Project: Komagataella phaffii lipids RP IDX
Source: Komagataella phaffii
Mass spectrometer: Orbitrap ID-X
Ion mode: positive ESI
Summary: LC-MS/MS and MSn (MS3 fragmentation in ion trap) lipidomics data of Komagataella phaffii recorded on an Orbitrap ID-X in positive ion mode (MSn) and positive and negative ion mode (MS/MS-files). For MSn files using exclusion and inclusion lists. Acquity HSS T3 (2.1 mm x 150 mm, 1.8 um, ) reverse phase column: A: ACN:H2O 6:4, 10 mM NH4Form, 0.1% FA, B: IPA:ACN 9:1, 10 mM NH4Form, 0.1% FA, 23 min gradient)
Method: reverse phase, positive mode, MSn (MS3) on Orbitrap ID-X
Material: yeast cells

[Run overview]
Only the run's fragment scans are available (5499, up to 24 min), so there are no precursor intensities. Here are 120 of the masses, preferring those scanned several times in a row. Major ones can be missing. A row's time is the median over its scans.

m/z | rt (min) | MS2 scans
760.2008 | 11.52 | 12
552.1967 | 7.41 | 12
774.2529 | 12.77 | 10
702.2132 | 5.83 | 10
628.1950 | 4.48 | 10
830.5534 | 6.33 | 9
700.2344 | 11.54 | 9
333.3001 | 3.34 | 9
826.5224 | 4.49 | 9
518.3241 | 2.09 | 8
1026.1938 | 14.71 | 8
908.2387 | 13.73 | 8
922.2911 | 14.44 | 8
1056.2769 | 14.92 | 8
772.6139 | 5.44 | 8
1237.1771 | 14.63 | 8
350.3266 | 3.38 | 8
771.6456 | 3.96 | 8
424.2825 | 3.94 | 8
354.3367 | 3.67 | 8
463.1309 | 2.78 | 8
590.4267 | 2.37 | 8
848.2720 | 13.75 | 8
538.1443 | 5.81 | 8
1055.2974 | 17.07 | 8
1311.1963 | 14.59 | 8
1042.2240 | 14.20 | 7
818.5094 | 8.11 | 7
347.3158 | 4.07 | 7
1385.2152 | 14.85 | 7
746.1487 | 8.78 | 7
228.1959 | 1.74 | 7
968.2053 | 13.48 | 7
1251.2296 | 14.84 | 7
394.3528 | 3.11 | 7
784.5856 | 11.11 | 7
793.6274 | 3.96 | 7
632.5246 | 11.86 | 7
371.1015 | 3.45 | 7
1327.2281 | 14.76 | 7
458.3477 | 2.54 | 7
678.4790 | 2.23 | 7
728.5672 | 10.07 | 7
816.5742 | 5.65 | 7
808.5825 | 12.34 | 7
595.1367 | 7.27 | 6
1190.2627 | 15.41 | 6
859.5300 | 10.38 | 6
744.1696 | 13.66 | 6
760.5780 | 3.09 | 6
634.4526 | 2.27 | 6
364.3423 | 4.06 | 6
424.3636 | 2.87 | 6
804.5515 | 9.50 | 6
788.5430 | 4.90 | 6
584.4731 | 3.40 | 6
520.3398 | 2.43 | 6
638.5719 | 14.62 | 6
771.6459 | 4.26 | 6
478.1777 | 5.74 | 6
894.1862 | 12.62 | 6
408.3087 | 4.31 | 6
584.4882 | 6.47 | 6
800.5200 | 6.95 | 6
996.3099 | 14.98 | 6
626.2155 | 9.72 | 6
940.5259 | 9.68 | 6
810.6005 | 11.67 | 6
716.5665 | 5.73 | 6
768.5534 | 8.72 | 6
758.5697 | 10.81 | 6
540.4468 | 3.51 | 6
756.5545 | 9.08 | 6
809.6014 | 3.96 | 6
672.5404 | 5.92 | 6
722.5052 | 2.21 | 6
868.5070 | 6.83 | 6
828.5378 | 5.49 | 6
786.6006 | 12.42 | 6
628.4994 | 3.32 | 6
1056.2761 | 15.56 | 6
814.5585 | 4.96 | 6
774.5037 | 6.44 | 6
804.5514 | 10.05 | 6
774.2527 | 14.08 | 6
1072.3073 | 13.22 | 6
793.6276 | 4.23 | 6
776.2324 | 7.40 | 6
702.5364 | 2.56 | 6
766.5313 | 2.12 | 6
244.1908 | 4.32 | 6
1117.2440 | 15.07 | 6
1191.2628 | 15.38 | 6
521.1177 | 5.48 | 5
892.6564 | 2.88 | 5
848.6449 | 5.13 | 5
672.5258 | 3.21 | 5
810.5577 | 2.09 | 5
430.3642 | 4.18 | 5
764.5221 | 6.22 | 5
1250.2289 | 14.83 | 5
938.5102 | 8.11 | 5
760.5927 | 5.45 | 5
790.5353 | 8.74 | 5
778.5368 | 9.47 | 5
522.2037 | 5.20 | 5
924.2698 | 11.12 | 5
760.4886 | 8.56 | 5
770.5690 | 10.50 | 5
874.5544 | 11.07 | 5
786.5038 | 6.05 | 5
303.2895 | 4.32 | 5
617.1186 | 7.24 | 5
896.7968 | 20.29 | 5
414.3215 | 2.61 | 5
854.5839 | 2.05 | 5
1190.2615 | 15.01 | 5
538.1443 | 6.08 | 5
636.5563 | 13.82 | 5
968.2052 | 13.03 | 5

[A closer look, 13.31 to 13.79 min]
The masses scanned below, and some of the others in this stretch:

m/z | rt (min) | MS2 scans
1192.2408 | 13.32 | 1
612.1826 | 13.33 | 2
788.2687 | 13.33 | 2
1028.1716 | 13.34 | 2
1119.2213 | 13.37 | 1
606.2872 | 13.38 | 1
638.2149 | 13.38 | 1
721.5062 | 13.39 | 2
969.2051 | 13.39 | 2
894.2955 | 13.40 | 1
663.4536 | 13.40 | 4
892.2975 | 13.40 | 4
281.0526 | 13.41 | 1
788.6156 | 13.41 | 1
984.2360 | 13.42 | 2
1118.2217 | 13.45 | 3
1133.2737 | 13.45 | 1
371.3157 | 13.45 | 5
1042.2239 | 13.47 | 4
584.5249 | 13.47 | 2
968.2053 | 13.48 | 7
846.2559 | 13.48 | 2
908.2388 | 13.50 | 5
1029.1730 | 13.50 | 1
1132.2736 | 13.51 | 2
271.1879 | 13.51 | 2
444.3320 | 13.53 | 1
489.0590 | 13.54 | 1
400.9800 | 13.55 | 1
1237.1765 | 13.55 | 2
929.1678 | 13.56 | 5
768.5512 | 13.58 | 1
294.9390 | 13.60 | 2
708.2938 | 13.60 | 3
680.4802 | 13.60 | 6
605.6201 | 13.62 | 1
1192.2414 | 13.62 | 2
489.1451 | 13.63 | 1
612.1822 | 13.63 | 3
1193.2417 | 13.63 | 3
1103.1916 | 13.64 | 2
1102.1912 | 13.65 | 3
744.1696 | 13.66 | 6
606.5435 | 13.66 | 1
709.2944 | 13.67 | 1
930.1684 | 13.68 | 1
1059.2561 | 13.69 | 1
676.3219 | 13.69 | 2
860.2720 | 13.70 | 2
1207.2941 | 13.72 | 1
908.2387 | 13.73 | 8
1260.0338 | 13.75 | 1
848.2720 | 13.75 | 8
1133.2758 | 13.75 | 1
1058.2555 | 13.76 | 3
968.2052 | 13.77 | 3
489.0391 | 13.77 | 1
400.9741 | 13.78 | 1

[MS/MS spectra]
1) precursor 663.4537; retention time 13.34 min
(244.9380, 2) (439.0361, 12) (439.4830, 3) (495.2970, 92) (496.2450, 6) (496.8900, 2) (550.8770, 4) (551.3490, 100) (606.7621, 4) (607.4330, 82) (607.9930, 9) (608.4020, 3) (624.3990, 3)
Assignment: The ion is C42H64O4P+. This scan alone may not settle the call. Much of the strong signal is not assigned to this ion.

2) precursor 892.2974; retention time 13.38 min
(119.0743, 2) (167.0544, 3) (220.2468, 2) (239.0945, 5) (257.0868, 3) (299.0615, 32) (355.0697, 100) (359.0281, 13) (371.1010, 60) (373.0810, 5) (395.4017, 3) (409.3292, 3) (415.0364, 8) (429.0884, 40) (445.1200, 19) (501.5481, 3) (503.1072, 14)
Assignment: Likely siloxane background ion.

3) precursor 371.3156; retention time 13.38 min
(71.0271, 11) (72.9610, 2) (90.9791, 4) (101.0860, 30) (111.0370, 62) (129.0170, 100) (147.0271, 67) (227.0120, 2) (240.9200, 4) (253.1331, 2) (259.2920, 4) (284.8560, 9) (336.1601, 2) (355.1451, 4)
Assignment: The ion is C22H43O4+. This scan alone may not settle the call. Much of the strong signal is not assigned to this ion.

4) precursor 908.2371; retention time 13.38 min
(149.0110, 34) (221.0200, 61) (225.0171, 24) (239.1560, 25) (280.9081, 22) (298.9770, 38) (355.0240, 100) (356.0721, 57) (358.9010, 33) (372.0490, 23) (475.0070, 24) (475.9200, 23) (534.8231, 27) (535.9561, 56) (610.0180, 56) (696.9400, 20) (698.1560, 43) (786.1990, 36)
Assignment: Likely siloxane background ion. This scan alone may not settle the call.

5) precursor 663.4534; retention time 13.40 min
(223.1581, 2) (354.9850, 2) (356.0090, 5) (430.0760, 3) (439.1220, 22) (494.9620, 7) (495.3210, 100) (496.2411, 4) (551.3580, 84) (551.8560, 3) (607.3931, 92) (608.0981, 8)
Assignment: The ion is C42H64O4P+. This scan alone may not settle the call. Much of the strong signal is not assigned to this ion.

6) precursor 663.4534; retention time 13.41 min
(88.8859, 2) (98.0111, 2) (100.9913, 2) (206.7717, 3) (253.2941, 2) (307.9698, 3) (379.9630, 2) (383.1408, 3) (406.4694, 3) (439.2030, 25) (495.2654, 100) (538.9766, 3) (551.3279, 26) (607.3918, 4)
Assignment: [M+H]+, C42H63O4P, c1(C(C)(C)C)cc(C(C)(C)C)ccc1OP(=O)(Oc1ccc(C(C)(C)C)cc1C(C)(C)C)Oc1ccc(C(C)(C)C)cc1C(C)(C)C, Tris(2,4-di-tert-butylphenyl)phosphate [level 2].
Peaks:
  383.1408 C22H24O4P+
  439.2030 C26H32O4P+
  495.2654 C30H40O4P+
  551.3279 C34H48O4P+
  607.3918 C38H56O4P+ (loss of C4H8)

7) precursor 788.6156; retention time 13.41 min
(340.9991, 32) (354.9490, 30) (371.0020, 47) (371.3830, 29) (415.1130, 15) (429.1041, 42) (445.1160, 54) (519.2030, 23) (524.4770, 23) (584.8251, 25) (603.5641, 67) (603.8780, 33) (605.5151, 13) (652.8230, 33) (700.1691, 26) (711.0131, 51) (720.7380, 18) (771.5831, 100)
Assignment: Best ion formula, uncertain: C44H87NO8P+. This scan alone may not settle the call.

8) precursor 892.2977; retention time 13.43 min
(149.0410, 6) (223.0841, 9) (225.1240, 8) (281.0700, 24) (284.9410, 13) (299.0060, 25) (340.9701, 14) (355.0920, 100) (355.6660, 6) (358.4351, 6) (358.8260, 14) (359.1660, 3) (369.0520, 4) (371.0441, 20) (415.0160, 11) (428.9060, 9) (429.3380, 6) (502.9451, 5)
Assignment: Likely siloxane background ion. This scan alone may not settle the call.

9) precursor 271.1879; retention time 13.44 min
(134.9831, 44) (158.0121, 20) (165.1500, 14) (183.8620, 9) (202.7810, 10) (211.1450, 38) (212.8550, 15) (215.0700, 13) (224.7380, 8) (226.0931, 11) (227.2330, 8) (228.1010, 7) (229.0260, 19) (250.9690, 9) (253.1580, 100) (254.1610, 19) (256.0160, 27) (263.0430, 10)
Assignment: The ion is C13H28NaO4+. This ion alone may not settle the call. Much of the strong signal is not assigned to this ion.

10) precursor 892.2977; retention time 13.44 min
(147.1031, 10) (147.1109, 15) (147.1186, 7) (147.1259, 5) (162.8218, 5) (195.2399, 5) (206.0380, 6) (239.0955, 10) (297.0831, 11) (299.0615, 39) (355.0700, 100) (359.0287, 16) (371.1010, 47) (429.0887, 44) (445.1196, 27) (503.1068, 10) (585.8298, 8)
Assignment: Likely siloxane background ion.

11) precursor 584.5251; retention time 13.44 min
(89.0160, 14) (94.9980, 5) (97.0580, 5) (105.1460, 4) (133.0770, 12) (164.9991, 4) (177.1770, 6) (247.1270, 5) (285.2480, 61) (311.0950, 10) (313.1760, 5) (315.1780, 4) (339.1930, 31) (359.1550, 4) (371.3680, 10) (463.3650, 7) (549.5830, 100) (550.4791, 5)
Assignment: Best ion formula, uncertain: C35H70NO5+. Much of the strong signal is not assigned to this ion.

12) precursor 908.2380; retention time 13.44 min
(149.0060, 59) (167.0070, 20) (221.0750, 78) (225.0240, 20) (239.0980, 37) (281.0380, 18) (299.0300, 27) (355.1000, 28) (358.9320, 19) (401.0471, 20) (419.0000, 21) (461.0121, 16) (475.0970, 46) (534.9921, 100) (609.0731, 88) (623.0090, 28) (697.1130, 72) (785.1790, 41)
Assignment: Likely siloxane background ion. This scan alone may not settle the call.

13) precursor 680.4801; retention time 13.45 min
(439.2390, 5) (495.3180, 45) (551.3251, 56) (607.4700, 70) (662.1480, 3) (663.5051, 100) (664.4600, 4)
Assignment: The ion is C42H67NO4P+. This ion alone may not settle the call. Much of the strong signal is not assigned to this ion.

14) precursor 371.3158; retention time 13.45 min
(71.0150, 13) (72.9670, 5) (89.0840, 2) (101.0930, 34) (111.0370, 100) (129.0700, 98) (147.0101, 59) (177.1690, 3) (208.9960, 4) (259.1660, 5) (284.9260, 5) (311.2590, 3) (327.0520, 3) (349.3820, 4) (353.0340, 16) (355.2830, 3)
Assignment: The ion is C22H43O4+. This scan alone may not settle the call. Much of the strong signal is not assigned to this ion.

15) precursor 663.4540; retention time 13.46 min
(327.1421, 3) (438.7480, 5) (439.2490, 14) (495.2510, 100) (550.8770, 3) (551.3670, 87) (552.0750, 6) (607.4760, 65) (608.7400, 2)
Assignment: The ion is C42H64O4P+. This scan alone may not settle the call.

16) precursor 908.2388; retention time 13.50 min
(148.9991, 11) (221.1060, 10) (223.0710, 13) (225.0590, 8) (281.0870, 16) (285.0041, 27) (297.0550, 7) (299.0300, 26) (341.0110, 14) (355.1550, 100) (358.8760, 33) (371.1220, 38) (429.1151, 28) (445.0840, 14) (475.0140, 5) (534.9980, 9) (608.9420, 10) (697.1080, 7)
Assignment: Likely siloxane background ion. This scan alone may not settle the call.

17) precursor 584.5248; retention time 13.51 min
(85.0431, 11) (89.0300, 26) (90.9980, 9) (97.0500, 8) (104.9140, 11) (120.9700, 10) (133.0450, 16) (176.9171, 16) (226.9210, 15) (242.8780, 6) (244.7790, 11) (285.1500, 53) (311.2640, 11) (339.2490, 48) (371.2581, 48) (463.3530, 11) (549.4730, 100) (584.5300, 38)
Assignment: Best ion formula, uncertain: C35H70NO5+. Much of the strong signal is not assigned to this ion.

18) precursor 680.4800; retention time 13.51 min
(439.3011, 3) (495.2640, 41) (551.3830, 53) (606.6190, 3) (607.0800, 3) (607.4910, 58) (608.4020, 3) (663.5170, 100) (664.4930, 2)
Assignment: Best ion formula, uncertain: C42H67NO4P+. This ion alone may not settle the call.

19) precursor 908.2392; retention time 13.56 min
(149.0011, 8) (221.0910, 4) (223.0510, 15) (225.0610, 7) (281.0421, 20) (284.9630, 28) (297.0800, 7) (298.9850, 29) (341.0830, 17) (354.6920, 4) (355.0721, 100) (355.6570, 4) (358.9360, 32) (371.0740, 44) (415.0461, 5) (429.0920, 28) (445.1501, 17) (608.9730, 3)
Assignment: Likely siloxane background ion. This scan alone may not settle the call.

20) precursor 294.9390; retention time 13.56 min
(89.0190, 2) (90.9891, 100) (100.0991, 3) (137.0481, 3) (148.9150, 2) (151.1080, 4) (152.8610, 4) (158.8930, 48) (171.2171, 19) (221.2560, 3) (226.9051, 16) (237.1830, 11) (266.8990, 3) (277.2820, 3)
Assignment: Likely salt cluster ion. This scan alone may not settle the call.

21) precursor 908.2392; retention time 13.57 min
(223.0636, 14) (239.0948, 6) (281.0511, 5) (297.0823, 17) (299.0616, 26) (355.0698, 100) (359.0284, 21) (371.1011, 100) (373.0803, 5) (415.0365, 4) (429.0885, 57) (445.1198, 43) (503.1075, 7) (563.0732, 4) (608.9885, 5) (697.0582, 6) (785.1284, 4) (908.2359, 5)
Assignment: Likely siloxane background ion.

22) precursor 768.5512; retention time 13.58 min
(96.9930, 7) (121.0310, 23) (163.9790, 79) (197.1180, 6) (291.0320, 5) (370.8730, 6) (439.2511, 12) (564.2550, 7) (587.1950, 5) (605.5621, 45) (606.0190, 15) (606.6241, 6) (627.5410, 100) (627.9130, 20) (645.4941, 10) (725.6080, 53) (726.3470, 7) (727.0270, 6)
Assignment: Best ion formula, uncertain: C41H80NNaO8P+. This ion alone may not settle the call.

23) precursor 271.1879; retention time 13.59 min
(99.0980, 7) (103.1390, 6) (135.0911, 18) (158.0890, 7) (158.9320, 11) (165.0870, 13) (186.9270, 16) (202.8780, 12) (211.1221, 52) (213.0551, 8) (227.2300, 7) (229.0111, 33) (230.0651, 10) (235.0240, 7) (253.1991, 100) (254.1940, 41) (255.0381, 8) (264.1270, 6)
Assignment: The ion is C13H28NaO4+. This ion alone may not settle the call. Much of the strong signal is not assigned to this ion.

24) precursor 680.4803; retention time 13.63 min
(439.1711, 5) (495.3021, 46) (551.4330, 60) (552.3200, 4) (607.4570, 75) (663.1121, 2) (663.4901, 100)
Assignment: Best ion formula, uncertain: C42H67NO4P+. This ion alone may not settle the call.

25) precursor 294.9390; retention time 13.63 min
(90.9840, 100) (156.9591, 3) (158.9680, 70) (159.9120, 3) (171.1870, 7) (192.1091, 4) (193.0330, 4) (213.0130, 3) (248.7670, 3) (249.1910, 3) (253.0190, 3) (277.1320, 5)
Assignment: Likely salt cluster ion.

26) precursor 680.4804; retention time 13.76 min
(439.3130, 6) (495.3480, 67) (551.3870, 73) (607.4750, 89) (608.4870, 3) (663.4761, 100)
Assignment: Best ion formula, uncertain: C42H67NO4P+. This ion alone may not settle the call.

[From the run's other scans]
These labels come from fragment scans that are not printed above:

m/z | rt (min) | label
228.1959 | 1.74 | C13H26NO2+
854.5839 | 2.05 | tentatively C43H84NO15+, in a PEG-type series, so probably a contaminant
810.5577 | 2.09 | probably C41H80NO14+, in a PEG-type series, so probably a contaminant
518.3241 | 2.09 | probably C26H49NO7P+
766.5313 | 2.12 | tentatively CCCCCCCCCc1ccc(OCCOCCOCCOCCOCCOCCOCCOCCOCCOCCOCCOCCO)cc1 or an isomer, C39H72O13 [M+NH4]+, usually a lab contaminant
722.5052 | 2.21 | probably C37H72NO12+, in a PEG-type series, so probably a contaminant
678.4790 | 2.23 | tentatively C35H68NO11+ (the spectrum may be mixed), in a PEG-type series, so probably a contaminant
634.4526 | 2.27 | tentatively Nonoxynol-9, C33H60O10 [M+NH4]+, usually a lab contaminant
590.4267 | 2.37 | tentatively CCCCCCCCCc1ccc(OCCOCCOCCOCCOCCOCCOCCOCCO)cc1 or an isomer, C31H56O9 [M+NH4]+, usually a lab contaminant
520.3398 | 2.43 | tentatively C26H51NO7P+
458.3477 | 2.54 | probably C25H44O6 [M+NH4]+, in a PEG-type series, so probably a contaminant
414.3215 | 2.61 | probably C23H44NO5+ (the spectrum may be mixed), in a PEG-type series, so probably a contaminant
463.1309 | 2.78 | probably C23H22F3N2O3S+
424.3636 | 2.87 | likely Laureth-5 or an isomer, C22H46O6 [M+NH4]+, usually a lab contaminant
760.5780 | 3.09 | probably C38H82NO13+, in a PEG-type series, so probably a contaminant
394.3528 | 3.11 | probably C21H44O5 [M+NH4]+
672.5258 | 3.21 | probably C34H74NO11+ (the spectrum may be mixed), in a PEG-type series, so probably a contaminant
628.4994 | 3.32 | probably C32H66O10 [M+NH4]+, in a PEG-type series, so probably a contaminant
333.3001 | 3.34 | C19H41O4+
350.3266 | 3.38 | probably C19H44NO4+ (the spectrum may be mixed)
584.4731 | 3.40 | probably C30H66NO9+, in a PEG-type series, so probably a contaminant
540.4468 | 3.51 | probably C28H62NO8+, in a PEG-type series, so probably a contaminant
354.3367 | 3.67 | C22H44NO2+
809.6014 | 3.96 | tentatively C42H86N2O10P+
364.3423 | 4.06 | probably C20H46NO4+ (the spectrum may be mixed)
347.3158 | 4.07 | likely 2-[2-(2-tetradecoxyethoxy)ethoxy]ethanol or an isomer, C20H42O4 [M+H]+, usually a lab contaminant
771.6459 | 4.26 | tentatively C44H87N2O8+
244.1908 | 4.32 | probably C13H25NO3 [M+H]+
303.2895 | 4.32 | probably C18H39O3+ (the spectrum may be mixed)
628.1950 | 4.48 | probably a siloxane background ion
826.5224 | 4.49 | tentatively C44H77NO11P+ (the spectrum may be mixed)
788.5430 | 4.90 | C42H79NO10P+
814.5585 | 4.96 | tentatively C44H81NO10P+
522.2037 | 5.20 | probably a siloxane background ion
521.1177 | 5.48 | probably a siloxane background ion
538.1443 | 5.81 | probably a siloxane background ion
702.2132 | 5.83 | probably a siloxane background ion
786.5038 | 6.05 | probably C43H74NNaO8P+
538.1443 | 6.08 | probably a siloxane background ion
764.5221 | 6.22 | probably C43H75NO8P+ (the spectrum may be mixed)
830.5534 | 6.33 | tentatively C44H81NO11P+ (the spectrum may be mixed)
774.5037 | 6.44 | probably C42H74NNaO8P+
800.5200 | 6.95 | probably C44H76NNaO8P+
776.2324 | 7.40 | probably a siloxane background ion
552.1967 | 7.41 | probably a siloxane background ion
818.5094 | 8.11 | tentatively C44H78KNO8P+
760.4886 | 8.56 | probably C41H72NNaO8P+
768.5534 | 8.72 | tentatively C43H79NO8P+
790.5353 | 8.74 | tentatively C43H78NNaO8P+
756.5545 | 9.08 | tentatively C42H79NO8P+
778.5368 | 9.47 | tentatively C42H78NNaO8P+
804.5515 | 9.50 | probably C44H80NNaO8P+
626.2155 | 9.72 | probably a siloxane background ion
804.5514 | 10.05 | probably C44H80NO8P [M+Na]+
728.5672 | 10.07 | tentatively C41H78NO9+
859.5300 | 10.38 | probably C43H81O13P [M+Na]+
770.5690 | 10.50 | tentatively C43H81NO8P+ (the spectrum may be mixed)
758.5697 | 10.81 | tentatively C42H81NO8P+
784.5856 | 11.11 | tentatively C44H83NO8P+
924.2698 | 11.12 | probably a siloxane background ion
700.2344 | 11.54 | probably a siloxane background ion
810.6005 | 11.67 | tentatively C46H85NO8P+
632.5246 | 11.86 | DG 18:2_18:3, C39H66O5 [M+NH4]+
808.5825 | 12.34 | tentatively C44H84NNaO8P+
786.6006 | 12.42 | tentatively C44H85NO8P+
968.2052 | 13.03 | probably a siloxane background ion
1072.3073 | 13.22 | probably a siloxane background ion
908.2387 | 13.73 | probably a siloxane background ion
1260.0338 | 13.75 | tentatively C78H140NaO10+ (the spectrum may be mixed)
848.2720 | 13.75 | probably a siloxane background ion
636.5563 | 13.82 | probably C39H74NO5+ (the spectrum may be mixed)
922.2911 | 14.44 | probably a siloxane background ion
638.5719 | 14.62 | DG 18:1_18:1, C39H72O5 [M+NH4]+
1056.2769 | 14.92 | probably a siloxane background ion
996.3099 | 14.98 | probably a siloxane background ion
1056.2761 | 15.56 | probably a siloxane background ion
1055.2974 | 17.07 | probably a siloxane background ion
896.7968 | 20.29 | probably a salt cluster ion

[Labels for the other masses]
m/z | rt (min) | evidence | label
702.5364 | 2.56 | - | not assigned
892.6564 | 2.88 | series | probably an ethoxylated polymer, in a series with steps of C2H4O
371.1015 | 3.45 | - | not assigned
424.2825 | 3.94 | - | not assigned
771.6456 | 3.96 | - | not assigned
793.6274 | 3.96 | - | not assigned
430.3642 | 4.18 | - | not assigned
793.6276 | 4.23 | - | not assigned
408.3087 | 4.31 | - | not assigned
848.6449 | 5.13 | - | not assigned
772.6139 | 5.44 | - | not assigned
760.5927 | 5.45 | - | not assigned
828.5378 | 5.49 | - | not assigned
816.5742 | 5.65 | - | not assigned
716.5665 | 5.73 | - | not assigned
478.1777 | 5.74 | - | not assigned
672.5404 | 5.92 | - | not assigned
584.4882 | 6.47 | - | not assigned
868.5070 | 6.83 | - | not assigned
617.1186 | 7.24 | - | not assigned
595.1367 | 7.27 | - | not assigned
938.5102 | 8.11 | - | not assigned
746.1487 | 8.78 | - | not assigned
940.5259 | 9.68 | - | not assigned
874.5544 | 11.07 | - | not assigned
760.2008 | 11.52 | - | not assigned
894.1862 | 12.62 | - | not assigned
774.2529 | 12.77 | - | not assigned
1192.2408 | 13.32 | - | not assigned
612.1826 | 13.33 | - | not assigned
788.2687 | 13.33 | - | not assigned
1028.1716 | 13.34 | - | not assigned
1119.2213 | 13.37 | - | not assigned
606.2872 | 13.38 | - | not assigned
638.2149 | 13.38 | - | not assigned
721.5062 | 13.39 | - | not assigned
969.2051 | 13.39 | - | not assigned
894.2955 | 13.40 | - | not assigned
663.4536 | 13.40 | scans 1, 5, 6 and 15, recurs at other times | putatively Tris(2,4-di-tert-butylphenyl)phosphate, C42H63O4P [M+H]+, usually a lab contaminant (perhaps background, or a peak's tail)
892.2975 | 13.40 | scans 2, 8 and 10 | probably a siloxane background ion
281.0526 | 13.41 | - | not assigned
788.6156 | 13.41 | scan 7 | tentatively C44H87NO8P+
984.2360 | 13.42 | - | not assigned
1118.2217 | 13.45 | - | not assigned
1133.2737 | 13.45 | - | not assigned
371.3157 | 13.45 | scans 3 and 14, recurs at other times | probably C22H43O4+ (the spectrum may be mixed) (perhaps background, or a peak's tail)
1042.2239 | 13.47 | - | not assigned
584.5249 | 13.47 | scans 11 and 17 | tentatively C35H70NO5+ (the spectrum may be mixed)
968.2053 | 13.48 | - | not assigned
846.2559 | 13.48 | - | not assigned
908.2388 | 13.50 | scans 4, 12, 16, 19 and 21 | probably a siloxane background ion
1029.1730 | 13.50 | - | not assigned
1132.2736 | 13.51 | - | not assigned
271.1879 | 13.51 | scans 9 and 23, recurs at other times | probably C13H28NaO4+ (the spectrum may be mixed) (perhaps background, or a peak's tail)
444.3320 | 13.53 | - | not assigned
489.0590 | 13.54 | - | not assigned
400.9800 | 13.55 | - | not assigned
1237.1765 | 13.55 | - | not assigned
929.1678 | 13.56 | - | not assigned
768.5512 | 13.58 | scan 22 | tentatively C41H80NNaO8P+
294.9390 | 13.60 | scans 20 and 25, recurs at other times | probably a salt cluster ion (perhaps background, or a peak's tail)
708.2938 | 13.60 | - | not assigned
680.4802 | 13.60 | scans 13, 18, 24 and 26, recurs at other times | probably C42H67NO4P+ (the spectrum may be mixed) (perhaps background, or a peak's tail)
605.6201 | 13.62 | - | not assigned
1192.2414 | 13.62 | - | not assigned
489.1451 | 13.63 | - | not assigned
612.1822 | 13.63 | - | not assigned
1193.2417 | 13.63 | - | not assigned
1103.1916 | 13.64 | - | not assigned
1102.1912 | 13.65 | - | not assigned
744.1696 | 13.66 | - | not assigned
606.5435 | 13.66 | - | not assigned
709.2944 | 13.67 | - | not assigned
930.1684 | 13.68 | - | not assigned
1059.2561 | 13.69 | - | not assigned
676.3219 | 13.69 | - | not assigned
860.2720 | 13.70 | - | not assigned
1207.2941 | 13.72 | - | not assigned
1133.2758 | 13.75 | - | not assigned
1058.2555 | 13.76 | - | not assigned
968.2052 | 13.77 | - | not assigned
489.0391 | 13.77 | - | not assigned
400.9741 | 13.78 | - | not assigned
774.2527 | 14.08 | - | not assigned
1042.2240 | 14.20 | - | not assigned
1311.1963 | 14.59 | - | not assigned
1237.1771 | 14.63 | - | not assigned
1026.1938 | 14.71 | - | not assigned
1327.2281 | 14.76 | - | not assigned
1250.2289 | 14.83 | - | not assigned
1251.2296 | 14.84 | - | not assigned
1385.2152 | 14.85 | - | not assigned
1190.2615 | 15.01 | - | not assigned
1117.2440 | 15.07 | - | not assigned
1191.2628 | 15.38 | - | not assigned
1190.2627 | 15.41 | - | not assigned